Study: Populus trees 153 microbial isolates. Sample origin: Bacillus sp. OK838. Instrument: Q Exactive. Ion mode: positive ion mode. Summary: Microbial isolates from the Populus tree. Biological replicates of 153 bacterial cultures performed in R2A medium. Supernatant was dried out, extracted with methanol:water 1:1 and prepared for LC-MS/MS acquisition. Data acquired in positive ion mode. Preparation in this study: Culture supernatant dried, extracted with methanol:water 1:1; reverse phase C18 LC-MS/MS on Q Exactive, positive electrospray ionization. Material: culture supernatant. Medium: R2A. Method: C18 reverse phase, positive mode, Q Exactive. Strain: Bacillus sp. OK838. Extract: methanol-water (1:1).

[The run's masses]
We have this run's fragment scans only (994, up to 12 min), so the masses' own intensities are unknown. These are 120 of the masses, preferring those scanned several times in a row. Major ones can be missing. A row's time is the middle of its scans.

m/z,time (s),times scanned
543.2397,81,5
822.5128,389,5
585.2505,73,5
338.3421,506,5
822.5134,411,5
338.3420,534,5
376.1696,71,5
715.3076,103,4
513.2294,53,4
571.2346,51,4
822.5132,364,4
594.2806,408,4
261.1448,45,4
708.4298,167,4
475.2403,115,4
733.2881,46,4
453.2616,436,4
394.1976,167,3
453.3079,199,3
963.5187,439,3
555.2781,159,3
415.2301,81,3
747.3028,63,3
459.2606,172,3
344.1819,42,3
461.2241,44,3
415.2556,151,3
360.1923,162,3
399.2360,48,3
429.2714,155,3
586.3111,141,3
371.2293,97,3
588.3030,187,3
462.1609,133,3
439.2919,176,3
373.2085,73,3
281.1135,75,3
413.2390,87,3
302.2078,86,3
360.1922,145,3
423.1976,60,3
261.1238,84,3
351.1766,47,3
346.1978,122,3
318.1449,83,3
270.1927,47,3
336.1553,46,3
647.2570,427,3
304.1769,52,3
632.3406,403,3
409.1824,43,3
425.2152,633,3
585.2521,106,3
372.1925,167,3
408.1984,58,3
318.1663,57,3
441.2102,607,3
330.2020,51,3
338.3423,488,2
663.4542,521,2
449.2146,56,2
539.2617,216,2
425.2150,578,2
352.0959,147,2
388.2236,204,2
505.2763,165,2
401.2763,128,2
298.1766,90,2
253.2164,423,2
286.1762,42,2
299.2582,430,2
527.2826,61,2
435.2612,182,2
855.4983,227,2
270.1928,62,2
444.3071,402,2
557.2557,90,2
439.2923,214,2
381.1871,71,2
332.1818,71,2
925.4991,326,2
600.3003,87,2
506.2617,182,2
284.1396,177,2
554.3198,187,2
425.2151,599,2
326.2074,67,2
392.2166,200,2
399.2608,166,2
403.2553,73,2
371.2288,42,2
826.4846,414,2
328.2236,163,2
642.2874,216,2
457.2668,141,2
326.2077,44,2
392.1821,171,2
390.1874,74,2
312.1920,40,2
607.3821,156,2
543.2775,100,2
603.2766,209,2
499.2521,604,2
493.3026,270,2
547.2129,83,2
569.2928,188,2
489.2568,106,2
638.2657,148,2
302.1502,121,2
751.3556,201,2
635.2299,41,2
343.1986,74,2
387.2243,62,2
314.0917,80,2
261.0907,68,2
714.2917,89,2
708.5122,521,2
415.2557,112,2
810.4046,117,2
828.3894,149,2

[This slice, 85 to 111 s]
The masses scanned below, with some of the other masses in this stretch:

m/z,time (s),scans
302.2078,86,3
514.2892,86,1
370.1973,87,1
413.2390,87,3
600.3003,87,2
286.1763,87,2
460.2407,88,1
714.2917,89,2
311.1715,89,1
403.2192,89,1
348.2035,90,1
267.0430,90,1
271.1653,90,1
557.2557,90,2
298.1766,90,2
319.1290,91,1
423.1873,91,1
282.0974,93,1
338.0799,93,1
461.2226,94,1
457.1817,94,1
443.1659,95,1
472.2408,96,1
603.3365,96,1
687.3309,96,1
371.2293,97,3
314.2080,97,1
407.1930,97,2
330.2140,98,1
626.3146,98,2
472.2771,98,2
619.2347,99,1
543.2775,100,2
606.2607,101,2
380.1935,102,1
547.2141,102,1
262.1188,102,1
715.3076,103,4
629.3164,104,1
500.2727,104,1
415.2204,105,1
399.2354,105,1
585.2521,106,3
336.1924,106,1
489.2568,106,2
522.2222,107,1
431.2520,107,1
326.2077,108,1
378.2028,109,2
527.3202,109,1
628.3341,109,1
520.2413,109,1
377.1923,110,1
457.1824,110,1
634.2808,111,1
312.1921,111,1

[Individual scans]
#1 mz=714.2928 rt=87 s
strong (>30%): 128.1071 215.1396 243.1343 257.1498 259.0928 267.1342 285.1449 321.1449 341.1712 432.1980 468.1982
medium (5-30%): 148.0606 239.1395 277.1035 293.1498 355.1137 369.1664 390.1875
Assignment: Precursor loses C12H20O10 to 390.1875. Small ions: 148.0606 C5H10NO4+, 128.1071 C7H14NO+. Ranked ion formulas (unconfirmed): C28H48N3O18+, score 0.37.

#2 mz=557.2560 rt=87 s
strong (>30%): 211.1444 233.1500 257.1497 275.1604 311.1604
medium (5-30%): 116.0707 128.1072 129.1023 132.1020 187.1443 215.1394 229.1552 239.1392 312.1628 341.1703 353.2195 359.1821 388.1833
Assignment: Precursor loses C12H20O10 to 233.1500. Small ions: 132.1020 C6H14NO2+, 128.1072 C7H14NO+, 116.0707 C5H10NO2+.

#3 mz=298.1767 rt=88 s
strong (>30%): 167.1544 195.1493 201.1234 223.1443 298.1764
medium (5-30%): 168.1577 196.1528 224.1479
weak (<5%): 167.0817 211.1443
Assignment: Ion formula probably C14H24N3O4+. Estimated probability 0.52.
Fragment ions: 298.1764: precursor; 223.1443: C12H19N2O2+; 201.1234: C9H17N2O3+; 195.1493: C11H19N2O+; 167.1544: C10H19N2+

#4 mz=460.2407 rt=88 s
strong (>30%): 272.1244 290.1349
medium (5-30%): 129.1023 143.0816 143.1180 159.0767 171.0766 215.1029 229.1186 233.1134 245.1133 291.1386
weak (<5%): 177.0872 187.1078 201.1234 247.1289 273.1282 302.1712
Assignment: C19H34N5O8+; most likely C19H33N5O8 as [M+H]+. No structure assigned. Estimated probability 0.92. Class: Carboxylic acids and derivatives.
Fragment ions: 290.1349: C11H20N3O6+; 272.1244: C11H18N3O5+; 245.1133: C10H17N2O5+; 233.1134: C9H17N2O5+; 229.1186: C10H17N2O4+; 215.1029: C9H15N2O4+; 171.0766: C7H11N2O3+; 159.0767: C6H11N2O3+; 143.1180: C7H15N2O+; 143.0816: C6H11N2O2+

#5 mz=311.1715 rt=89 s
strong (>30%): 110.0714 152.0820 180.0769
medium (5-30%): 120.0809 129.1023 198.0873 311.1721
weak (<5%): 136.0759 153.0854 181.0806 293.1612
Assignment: C14H23N4O4+; most likely C14H22N4O4 as [M+H]+. No structure assigned. Estimated probability 0.98. Class: Carboxylic acids and derivatives.
Possible structures for C14H22N4O4 [M+H]+ (probability): CC(=O)NC(Cc1cnc[nH]1)C(=O)NC(CC(C)C)C(=O)O (in silico) 0.06; CCC(C)C(NC(=O)C(Cc1cnc[nH]1)NC(C)=O)C(=O)O (in silico) 0.05; none of these 0.89
Fragment ions: 311.1721: precursor; 198.0873: C8H12N3O3+; 180.0769: C8H10N3O2+; 152.0820: C7H10N3O+; 110.0714: C5H8N3+

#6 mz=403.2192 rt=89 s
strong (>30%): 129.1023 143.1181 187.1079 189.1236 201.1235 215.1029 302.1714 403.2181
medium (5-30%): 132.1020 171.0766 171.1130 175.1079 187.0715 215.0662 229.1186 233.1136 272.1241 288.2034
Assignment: C17H31N4O7+; most likely C17H30N4O7 as [M+H]+. No structure assigned. Estimated probability 0.96.
Fragment ions: 403.2181: precursor; 302.1714: C13H24N3O5+; 272.1241: C11H18N3O5+; 233.1136: C9H17N2O5+; 229.1186: C10H17N2O4+; 215.1029: C9H15N2O4+; 215.0662: C8H11N2O5+; 201.1235: C9H17N2O3+; 189.1236: C8H17N2O3+; 187.1079: C8H15N2O3+; 187.0715: C7H11N2O4+; 175.1079: C7H15N2O3+; 171.1130: C8H15N2O2+; 171.0766: C7H11N2O3+; 143.1181: C7H15N2O+; 132.1020: C6H14NO2+

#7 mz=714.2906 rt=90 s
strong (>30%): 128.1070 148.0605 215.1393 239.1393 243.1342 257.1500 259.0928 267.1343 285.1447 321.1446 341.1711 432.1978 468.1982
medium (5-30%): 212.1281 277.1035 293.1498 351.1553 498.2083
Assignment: Small ions: 128.1070 C7H14NO+.

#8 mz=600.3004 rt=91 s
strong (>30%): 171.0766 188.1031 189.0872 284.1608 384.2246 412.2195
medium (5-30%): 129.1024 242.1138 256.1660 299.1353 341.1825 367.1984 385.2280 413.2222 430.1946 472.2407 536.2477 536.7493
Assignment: Small ions: 171.0766 C7H11N2O3+.

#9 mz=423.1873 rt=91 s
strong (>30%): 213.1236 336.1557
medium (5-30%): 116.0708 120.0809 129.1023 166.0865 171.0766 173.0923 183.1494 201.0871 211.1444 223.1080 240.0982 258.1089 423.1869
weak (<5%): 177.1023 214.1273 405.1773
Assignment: C19H27N4O7+; most likely C19H26N4O7 as [M+H]+. No structure assigned. Estimated probability 0.98.
Fragment ions: 423.1869: precursor; 336.1557: C16H22N3O5+; 258.1089: C10H16N3O5+; 240.0982: C10H14N3O4+; 223.1080: C11H15N2O3+; 213.1236: C10H17N2O3+; 211.1444: C11H19N2O2+; 201.0871: C8H13N2O4+; 183.1494: C10H19N2O+; 173.0923: C7H13N2O3+; 171.0766: C7H11N2O3+; 166.0865: C9H12NO2+; 116.0708: C5H10NO2+

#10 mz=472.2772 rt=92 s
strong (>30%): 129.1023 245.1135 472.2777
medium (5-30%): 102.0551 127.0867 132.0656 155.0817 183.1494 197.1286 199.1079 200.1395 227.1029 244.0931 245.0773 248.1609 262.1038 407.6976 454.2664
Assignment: C21H38N5O7+; most likely C21H37N5O7 as [M+H]+. No structure assigned. Estimated probability 0.78.
Fragment ions: 472.2777: precursor; 454.2664: C21H36N5O6+; 262.1038: C9H16N3O6+; 248.1609: C10H22N3O4+; 245.1135: C10H17N2O5+; 245.0773: C9H13N2O6+; 244.0931: C9H14N3O5+; 227.1029: C10H15N2O4+; 200.1395: C9H18N3O2+; 199.1079: C9H15N2O3+; 197.1286: C10H17N2O2+; 183.1494: C10H19N2O+; 155.0817: C7H11N2O2+; 132.0656: C5H10NO3+; 127.0867: C6H11N2O+; 102.0551: C4H8NO2+

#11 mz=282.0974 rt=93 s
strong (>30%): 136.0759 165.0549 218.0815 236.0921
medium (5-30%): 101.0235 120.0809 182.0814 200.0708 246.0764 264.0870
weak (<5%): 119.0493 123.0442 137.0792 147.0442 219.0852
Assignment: [M+H]+ of C13H15NO6, probably O=C(O)CCC(=O)NC(Cc1ccc(O)cc1)C(=O)O. Estimated probability 0.74. Class: Carboxylic acids and derivatives.
Possible structures for C13H15NO6 [M+H]+ (probability): O=C(O)CCC(=O)NC(Cc1ccc(O)cc1)C(=O)O 0.74; none of these 0.26
Fragment ions: 264.0870: C13H14NO5+; 246.0764: C13H12NO4+; 236.0921: C12H14NO4+; 218.0815: C12H12NO3+; 200.0708: C12H10NO2+; 182.0814: C9H12NO3+; 165.0549: C9H9O3+; 147.0442: C9H7O2+; 136.0759: C8H10NO+ tyrosine immonium; 123.0442: C7H7O2+; 119.0493: C8H7O+; 101.0235: C4H5O3+

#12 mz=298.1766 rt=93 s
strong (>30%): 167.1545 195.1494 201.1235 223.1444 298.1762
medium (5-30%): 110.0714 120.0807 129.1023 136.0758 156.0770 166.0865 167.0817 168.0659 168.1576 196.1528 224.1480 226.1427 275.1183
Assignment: Ion formula probably C14H24N3O4+. Estimated probability 0.52.
Fragment ions: 298.1762: precursor; 223.1444: C12H19N2O2+; 201.1235: C9H17N2O3+; 195.1494: C11H19N2O+; 168.0659: C8H10NO3+; 167.1545: C10H19N2+; 167.0817: C8H11N2O2+; 166.0865: C9H12NO2+; 156.0770: C6H10N3O2+; 136.0758: C8H10NO+; 110.0714: C5H8N3+

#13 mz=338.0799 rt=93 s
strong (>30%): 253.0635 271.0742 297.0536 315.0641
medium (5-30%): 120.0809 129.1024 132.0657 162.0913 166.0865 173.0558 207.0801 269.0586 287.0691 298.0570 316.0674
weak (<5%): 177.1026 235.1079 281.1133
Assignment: Small ions: 173.0558 C6H9N2O4+, 132.0657 C5H10NO3+.

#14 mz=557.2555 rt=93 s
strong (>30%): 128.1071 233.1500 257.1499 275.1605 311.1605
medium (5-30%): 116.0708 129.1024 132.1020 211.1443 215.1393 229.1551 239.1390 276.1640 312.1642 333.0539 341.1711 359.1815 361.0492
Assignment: Precursor loses C12H20O10 to 233.1500. Small ions: 132.1020 C6H14NO2+, 128.1071 C7H14NO+, 116.0708 C5H10NO2+.

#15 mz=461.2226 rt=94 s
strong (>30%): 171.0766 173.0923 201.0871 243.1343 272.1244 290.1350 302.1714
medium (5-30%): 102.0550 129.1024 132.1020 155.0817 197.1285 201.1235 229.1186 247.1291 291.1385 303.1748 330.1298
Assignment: Ion formula probably C19H33N4O9+. This scan alone may not settle the call. Estimated probability 0.65.
Fragment ions: 330.1298: C13H20N3O7+; 302.1714: C13H24N3O5+; 290.1350: C11H20N3O6+; 272.1244: C11H18N3O5+; 247.1291: C10H19N2O5+; 243.1343: C11H19N2O4+; 229.1186: C10H17N2O4+; 201.1235: C9H17N2O3+; 201.0871: C8H13N2O4+; 197.1285: C10H17N2O2+; 173.0923: C7H13N2O3+; 171.0766: C7H11N2O3+; 155.0817: C7H11N2O2+; 132.1020: C6H14NO2+; 102.0550: C4H8NO2+

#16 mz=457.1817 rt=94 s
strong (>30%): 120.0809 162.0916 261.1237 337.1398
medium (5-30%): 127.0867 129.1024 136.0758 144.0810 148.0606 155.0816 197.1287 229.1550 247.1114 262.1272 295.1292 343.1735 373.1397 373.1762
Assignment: Ion formula probably C20H29N2O10+. Estimated probability 0.75.
Fragment ions: 373.1397: C19H21N2O6+; 337.1398: C16H21N2O6+; 295.1292: C14H19N2O5+; 261.1237: C14H17N2O3+; 247.1114: C18H15O+; 229.1550: C11H21N2O3+; 197.1287: C10H17N2O2+; 162.0916: C10H12NO+; 155.0816: C7H11N2O2+; 148.0606: C5H10NO4+; 144.0810: C10H10N+; 136.0758: C8H10NO+; 127.0867: C6H11N2O+

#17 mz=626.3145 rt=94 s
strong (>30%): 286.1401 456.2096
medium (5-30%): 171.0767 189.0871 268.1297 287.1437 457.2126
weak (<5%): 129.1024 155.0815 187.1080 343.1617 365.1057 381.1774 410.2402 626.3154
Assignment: Ion formula probably C27H44N7O10+. Estimated probability 0.66.
Fragment ions: 626.3154: precursor; 456.2096: C19H30N5O8+; 343.1617: C14H23N4O6+; 286.1401: C12H20N3O5+; 189.0871: C7H13N2O4+; 187.1080: C8H15N2O3+; 171.0767: C7H11N2O3+

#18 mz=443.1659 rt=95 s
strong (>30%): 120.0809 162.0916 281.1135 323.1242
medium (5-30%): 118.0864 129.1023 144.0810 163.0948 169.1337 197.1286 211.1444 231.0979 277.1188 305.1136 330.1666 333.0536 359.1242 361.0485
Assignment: C19H27N2O10+; most likely C19H26N2O10 as [M+H]+. No structure assigned. Estimated probability 0.97. Class: Carboxylic acids and derivatives.
Fragment ions: 359.1242: C18H19N2O6+; 330.1666: C16H26O7+•; 323.1242: C15H19N2O6+; 305.1136: C15H17N2O5+; 281.1135: C13H17N2O5+; 277.1188: C14H17N2O4+; 231.0979: C9H15N2O5+; 211.1444: C11H19N2O2+; 197.1286: C10H17N2O2+; 169.1337: C9H17N2O+; 162.0916: C10H12NO+; 144.0810: C10H10N+; 118.0864: C5H12NO2+

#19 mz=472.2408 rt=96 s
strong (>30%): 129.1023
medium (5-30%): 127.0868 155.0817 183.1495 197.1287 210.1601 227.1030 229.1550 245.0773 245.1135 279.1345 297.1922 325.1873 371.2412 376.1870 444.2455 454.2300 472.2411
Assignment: Ion formula probably C20H34N5O8+. This scan alone may not settle the call. Estimated probability 0.72.
Fragment ions: 472.2411: precursor; 454.2300: C20H32N5O7+; 444.2455: C19H34N5O7+; 376.1870: C19H26N3O5+; 371.2412: C18H33N3O5+•; 279.1345: C14H19N2O4+; 245.1135: C10H17N2O5+; 245.0773: C9H13N2O6+; 229.1550: C11H21N2O3+; 227.1030: C10H15N2O4+; 210.1601: C11H20N3O+; 197.1287: C10H17N2O2+; 183.1495: C10H19N2O+; 155.0817: C7H11N2O2+; 127.0868: C6H11N2O+

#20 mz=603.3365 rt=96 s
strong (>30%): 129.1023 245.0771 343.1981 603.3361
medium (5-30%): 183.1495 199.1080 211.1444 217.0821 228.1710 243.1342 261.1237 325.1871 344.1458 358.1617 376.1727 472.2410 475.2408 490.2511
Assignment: C26H47N6O10+; most likely C26H46N6O10 as [M+H]+. No structure assigned. Estimated probability 0.89.
Fragment ions: 603.3361: precursor; 490.2511: C20H36N5O9+; 475.2408: C20H35N4O9+; 472.2410: C20H34N5O8+; 376.1727: C15H26N3O8+; 358.1617: C15H24N3O7+; 344.1458: C14H22N3O7+; 343.1981: C15H27N4O5+; 261.1237: C14H17N2O3+; 245.0771: C9H13N2O6+; 243.1342: C11H19N2O4+; 228.1710: C11H22N3O2+; 217.0821: C8H13N2O5+; 211.1444: C11H19N2O2+; 199.1080: C9H15N2O3+; 183.1495: C10H19N2O+

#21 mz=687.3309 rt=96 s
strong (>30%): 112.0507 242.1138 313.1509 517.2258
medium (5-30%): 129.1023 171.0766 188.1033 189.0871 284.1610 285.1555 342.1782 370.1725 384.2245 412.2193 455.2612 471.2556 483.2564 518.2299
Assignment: C28H47N8O12+; most likely C28H46N8O12 as [M+H]+. No structure assigned. Estimated probability 0.71.
Fragment ions: 517.2258: C20H33N6O10+; 342.1782: C14H24N5O5+; 242.1138: C10H16N3O4+; 189.0871: C7H13N2O4+; 188.1033: C7H14N3O3+; 171.0766: C7H11N2O3+; 112.0507: C4H6N3O+

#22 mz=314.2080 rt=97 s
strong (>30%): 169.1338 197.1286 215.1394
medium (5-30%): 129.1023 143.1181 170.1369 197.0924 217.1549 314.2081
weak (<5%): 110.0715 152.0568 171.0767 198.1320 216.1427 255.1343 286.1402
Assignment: [M+H]+ of C15H27N3O4; probably Pro-Val-Val, CC(C)C(NC(=O)C(NC(=O)C1CCCN1)C(C)C)C(=O)O or a near isomer. Estimated probability 0.75. Class: Polypeptides.
Fragment ions: 314.2081: precursor; 217.1549: C10H21N2O3+; 215.1394: C10H19N2O3+; 197.1286: C10H17N2O2+; 197.0924: C9H13N2O3+; 169.1338: C9H17N2O+; 143.1181: C7H15N2O+; 110.0715: C5H8N3+

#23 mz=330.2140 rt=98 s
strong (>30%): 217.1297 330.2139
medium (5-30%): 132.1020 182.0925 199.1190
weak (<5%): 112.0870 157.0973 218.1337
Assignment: Ion formula probably C14H28N5O4+. Estimated probability 0.77.
Fragment ions: 330.2139: precursor; 217.1297: C8H17N4O3+; 199.1190: C8H15N4O2+; 182.0925: C8H12N3O2+; 157.0973: C7H13N2O2+; 132.1020: C6H14NO2+

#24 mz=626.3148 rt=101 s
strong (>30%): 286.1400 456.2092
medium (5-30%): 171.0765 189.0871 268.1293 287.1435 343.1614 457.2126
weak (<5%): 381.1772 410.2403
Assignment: Ion formula probably C27H44N7O10+. Estimated probability 0.66.
Fragment ions: 456.2092: C19H30N5O8+; 286.1400: C12H20N3O5+; 268.1293: C12H18N3O4+; 189.0871: C7H13N2O4+; 171.0765: C7H11N2O3+

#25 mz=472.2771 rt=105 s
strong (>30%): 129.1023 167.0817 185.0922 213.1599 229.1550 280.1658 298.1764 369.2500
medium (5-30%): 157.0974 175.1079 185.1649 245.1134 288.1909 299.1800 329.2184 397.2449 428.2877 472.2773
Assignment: C21H38N5O7+; most likely C21H37N5O7 as [M+H]+. No structure assigned. Estimated probability 0.96.
Fragment ions: 472.2773: precursor; 428.2877: C20H38N5O5+; 397.2449: C19H33N4O5+; 369.2500: C18H33N4O4+; 329.2184: C15H29N4O4+; 298.1764: C14H24N3O4+; 288.1909: C13H26N3O4+; 280.1658: C14H22N3O3+; 245.1134: C10H17N2O5+; 229.1550: C11H21N2O3+; 213.1599: C11H21N2O2+; 185.1649: C10H21N2O+; 185.0922: C8H13N2O3+; 175.1079: C7H15N2O3+; 167.0817: C8H11N2O2+; 157.0974: C7H13N2O2+

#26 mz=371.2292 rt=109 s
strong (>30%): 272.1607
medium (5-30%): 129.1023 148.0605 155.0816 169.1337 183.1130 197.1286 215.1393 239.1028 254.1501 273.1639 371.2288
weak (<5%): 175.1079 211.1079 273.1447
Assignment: Ion formula C17H31N4O5+; adduct and structure open. Estimated probability 1.00. Class: Polypeptides. Possibly formed in the source.
Fragment ions: 371.2288: precursor; 272.1607: C12H22N3O4+; 254.1501: C12H20N3O3+; 239.1028: C11H15N2O4+; 215.1393: C10H19N2O3+; 197.1286: C10H17N2O2+; 183.1130: C9H15N2O2+; 175.1079: C7H15N2O3+; 169.1337: C9H17N2O+; 155.0816: C7H11N2O2+; 148.0605: C5H10NO4+

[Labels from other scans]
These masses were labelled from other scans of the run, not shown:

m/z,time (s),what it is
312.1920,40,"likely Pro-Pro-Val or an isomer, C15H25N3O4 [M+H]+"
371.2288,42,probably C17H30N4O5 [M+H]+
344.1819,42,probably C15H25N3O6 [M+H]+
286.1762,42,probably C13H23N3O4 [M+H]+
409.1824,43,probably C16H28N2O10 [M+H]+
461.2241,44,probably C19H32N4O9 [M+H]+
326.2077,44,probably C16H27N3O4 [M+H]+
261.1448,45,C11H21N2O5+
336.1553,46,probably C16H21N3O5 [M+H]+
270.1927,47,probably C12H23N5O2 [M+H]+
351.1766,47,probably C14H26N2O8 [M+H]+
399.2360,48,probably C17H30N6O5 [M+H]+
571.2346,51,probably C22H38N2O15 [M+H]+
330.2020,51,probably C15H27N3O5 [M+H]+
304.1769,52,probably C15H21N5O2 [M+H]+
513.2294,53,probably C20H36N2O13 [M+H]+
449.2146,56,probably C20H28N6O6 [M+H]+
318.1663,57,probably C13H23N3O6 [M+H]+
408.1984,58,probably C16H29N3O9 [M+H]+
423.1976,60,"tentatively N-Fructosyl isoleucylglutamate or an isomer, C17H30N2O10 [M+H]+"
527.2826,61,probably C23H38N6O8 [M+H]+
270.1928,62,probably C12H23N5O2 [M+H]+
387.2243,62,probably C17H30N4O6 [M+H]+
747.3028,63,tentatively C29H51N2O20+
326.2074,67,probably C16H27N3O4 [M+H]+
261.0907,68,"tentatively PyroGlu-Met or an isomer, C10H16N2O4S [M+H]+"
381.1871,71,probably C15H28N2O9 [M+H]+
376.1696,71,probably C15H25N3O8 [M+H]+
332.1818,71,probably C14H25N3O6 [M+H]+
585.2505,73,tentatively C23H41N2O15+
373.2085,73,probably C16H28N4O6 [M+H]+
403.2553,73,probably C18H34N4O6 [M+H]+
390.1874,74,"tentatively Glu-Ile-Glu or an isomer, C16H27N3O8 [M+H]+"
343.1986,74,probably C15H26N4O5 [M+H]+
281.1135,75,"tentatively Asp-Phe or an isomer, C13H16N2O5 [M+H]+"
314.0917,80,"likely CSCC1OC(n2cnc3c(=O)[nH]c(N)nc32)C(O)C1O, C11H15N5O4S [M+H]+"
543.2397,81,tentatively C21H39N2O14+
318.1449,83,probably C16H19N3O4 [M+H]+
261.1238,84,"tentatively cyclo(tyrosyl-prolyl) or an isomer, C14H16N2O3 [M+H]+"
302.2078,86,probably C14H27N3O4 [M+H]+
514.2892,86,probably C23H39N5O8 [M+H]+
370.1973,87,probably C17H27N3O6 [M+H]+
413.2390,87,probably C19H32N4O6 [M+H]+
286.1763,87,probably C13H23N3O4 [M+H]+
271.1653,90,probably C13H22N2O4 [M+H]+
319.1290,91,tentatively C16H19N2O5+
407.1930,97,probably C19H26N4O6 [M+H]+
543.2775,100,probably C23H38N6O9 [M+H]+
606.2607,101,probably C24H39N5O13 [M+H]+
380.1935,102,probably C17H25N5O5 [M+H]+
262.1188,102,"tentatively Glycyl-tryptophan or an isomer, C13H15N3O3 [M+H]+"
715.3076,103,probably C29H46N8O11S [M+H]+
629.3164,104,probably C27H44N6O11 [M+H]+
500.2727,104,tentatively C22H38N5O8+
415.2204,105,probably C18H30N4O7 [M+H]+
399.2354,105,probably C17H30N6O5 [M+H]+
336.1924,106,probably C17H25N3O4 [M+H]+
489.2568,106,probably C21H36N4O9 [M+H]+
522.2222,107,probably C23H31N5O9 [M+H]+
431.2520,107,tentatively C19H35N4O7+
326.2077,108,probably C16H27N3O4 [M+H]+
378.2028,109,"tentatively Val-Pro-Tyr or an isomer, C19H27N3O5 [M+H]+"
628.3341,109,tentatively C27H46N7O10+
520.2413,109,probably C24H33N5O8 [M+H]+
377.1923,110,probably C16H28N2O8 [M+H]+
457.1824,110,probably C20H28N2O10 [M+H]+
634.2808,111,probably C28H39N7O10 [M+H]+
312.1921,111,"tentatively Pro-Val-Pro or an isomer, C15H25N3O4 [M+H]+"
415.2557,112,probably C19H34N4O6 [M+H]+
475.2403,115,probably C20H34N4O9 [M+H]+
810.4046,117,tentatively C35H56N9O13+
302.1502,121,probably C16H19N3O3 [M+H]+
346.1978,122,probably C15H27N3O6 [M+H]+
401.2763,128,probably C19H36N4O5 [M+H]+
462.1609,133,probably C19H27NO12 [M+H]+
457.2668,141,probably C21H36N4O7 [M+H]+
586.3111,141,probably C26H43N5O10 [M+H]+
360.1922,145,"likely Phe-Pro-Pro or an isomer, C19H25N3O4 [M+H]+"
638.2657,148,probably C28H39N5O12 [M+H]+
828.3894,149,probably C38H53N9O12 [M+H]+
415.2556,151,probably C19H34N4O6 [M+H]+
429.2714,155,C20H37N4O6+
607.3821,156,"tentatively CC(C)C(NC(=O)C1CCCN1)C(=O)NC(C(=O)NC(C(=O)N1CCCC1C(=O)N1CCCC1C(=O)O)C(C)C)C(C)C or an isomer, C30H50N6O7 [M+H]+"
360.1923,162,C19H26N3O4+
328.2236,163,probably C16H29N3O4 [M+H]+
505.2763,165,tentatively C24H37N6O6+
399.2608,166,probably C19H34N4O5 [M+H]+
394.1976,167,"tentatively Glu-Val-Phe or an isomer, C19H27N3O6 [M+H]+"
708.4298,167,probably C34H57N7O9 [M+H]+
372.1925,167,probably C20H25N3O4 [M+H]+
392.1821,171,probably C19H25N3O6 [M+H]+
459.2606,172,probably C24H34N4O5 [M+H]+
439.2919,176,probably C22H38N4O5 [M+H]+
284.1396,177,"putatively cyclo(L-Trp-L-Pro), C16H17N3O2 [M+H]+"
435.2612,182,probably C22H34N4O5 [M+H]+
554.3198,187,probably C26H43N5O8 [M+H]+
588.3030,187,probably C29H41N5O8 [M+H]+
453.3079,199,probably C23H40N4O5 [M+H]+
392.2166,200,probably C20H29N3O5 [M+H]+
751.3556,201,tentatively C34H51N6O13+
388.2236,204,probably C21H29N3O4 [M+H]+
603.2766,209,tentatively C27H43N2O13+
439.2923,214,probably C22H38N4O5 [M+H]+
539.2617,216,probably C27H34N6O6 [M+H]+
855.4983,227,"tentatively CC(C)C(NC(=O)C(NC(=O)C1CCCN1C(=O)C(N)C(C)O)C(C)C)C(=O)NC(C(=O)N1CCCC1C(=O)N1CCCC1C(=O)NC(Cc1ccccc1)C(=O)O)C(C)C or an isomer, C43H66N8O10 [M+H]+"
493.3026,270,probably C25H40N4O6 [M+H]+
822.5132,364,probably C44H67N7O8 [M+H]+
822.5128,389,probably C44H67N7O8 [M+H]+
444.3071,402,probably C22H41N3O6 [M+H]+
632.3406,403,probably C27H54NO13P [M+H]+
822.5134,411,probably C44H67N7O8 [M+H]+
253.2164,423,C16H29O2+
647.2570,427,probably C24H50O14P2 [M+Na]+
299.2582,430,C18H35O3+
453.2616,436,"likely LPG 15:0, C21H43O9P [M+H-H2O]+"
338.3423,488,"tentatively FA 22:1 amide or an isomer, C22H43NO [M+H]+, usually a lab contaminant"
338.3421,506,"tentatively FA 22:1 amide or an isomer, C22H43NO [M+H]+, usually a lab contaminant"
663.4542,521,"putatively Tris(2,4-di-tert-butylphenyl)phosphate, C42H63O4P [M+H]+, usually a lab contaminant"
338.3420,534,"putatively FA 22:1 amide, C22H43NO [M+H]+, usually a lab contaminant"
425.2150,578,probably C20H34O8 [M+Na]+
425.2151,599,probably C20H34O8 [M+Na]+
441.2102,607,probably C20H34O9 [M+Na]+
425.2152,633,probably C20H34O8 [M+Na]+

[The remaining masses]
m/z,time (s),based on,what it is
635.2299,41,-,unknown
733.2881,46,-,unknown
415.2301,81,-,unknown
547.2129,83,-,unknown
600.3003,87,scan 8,unknown
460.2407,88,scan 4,probably C19H33N5O8 [M+H]+
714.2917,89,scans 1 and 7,unknown
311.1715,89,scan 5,probably C14H22N4O4 [M+H]+
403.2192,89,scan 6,probably C17H30N4O7 [M+H]+
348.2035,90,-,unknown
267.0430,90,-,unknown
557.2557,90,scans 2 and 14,unknown
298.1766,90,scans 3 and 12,tentatively C14H24N3O4+
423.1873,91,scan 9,probably C19H26N4O7 [M+H]+
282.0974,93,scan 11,"likely O=C(O)CCC(=O)NC(Cc1ccc(O)cc1)C(=O)O, C13H15NO6 [M+H]+"
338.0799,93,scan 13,unknown
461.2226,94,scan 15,tentatively C19H33N4O9+
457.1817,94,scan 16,tentatively C20H29N2O10+
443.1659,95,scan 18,probably C19H26N2O10 [M+H]+
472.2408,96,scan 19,tentatively C20H34N5O8+
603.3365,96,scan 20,probably C26H46N6O10 [M+H]+
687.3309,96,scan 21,probably C28H46N8O12 [M+H]+
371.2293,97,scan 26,C17H31N4O5+
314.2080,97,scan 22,"likely Pro-Val-Val or an isomer, C15H27N3O4 [M+H]+"
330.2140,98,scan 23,tentatively C14H28N5O4+
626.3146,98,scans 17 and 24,tentatively C27H44N7O10+
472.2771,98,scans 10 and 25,probably C21H37N5O7 [M+H]+
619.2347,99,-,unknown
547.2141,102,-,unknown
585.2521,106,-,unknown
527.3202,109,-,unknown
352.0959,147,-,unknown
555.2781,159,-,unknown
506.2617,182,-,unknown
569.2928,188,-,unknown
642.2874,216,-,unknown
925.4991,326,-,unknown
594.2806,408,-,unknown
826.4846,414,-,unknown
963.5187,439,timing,probably [2M+Na]+ of the molecule that gives 453.2616 (likely LPG 15:0)
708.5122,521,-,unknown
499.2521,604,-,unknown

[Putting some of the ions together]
- At 436 s, 2 masses probably come from one molecule, likely LPG 15:0 (C21H43O9P): 453.2616 [M+H-H2O]+ and 963.5187 [2M+Na]+.